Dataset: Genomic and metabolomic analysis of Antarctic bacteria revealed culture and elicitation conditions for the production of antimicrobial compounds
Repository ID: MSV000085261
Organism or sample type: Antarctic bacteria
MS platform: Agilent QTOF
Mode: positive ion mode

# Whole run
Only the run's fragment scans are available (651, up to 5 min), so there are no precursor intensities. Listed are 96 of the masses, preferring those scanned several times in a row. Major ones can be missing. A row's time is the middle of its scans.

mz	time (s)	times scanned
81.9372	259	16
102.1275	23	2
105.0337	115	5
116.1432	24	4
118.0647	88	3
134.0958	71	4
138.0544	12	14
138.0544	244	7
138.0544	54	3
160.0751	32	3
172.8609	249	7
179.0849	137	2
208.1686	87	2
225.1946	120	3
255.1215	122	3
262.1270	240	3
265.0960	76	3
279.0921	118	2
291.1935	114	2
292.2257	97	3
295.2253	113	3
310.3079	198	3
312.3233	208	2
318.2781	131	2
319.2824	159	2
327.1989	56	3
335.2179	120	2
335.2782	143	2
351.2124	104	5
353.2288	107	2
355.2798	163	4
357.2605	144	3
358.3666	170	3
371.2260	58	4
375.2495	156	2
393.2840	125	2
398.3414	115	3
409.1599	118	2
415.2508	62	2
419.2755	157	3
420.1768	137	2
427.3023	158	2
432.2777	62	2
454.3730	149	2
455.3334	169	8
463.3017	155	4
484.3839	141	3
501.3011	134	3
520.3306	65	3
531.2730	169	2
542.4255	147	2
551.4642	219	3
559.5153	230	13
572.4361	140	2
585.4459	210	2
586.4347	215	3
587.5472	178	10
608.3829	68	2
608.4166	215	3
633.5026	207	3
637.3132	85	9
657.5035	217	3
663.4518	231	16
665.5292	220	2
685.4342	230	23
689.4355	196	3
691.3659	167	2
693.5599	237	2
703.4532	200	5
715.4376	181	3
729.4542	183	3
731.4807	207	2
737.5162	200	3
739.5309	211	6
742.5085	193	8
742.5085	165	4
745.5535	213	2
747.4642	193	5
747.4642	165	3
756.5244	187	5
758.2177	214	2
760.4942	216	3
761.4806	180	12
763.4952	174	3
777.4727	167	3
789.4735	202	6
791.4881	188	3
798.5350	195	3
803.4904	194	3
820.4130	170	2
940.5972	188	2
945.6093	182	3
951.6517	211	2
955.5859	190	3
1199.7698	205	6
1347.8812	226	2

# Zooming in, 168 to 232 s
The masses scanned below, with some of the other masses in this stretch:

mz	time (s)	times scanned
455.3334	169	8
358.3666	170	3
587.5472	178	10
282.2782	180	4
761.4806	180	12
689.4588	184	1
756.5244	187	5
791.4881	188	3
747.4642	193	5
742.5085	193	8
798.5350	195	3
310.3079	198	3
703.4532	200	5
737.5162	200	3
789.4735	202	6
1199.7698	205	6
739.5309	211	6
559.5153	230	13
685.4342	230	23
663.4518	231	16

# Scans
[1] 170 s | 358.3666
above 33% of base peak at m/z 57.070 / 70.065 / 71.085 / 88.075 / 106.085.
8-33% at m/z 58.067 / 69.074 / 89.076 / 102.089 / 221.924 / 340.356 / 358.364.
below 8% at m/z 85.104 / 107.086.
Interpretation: Assigned product ions: 340.356 C22H46NO+, 71.085 C5H11+, 57.070 C4H9+. The ion is C22H48NO2+.

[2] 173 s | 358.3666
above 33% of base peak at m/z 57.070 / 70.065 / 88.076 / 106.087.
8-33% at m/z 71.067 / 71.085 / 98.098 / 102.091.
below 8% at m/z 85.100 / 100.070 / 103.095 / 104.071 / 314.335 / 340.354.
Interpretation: Peaks explained: 340.354 C22H46NO+, 85.100 C6H13+, 71.085 C5H11+, 57.070 C4H9+. The ion is C22H48NO2+.

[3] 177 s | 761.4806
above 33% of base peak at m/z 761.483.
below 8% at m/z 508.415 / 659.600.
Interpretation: Tentatively COC1CC(CCC2CCC(C)C(C(C)C(=O)O)O2)OC2(OC(C)(C3CCC(C)(C4OC(C5OC(O)(CO)C(C)CC5C)CC4C)O3)CC2C)C1C or a related isomer (C41H70O11, [M+Na]+). This ion alone may not settle the call.

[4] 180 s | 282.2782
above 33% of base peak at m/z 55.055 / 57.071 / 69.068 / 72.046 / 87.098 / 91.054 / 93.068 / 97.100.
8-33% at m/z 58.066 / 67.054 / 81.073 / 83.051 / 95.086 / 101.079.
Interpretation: Fragment formulas: 72.046 C3H6NO+, 57.071 C4H9+, 55.055 C4H7+. The ion is C18H36NO+.

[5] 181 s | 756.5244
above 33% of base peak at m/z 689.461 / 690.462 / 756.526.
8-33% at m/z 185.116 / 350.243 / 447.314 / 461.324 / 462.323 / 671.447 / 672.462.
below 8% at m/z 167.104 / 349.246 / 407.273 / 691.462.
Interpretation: The ion is C41H74NO11+.

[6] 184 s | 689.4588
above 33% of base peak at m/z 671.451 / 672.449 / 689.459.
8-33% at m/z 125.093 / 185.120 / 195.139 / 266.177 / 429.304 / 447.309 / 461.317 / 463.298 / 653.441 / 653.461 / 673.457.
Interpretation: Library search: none. Formula: undetermined. Mass differences fit H2O to 671.451, 2 H2O to 653.441.

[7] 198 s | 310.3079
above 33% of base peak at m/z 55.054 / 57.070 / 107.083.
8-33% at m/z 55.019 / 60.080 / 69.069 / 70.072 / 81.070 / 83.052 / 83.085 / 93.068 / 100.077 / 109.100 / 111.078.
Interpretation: Fragment formulas: 69.069 C5H9+, 57.070 C4H9+, 55.054 C4H7+. The ion is C20H40NO+.

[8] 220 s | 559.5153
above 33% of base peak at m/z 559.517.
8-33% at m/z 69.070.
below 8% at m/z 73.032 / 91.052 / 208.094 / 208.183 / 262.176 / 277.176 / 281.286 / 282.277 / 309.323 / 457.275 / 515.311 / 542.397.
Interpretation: C34H68N2NaO2+; most likely C34H68N2O2 as [M+Na]+. No structure assigned. Likely class: Fatty Acyls. This ion alone may not settle the call.

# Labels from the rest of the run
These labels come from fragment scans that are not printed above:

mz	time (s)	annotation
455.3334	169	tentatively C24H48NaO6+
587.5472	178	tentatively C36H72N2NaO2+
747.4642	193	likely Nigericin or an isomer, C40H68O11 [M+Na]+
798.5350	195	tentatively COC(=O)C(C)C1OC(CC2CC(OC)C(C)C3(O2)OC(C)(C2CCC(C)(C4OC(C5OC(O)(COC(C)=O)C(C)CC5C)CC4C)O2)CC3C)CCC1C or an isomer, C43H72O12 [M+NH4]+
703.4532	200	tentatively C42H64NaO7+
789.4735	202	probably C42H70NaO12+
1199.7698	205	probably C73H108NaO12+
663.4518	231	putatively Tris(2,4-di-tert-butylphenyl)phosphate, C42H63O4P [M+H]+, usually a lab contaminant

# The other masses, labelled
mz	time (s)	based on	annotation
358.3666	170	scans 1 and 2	C22H48NO2+
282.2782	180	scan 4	C18H36NO+
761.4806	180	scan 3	tentatively COC1CC(CCC2CCC(C)C(C(C)C(=O)O)O2)OC2(OC(C)(C3CCC(C)(C4OC(C5OC(O)(CO)C(C)CC5C)CC4C)O3)CC2C)C1C or an isomer, C41H70O11 [M+Na]+
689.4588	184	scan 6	unassigned
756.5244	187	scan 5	C41H74NO11+
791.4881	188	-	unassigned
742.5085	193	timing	probably [M+NH4]+ of the molecule that gives 747.4642 (likely Nigericin or an isomer)
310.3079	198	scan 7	C20H40NO+
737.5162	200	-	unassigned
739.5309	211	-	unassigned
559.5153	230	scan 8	probably C34H68N2O2 [M+Na]+
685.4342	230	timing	probably [M+Na]+ of the molecule that gives 663.4518 (putatively Tris(2,4-di-tert-butylphenyl)phosphate), usually a lab contaminant

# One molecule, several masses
- At 193 s, 2 masses probably come from one molecule, likely Nigericin or an isomer (C40H68O11): 747.4642 [M+Na]+ and 742.5085 [M+NH4]+.
- At 231 s, 2 masses probably come from one molecule, putatively Tris(2,4-di-tert-butylphenyl)phosphate (C42H63O4P), usually a lab contaminant: 663.4518 [M+H]+ and 685.4342 [M+Na]+.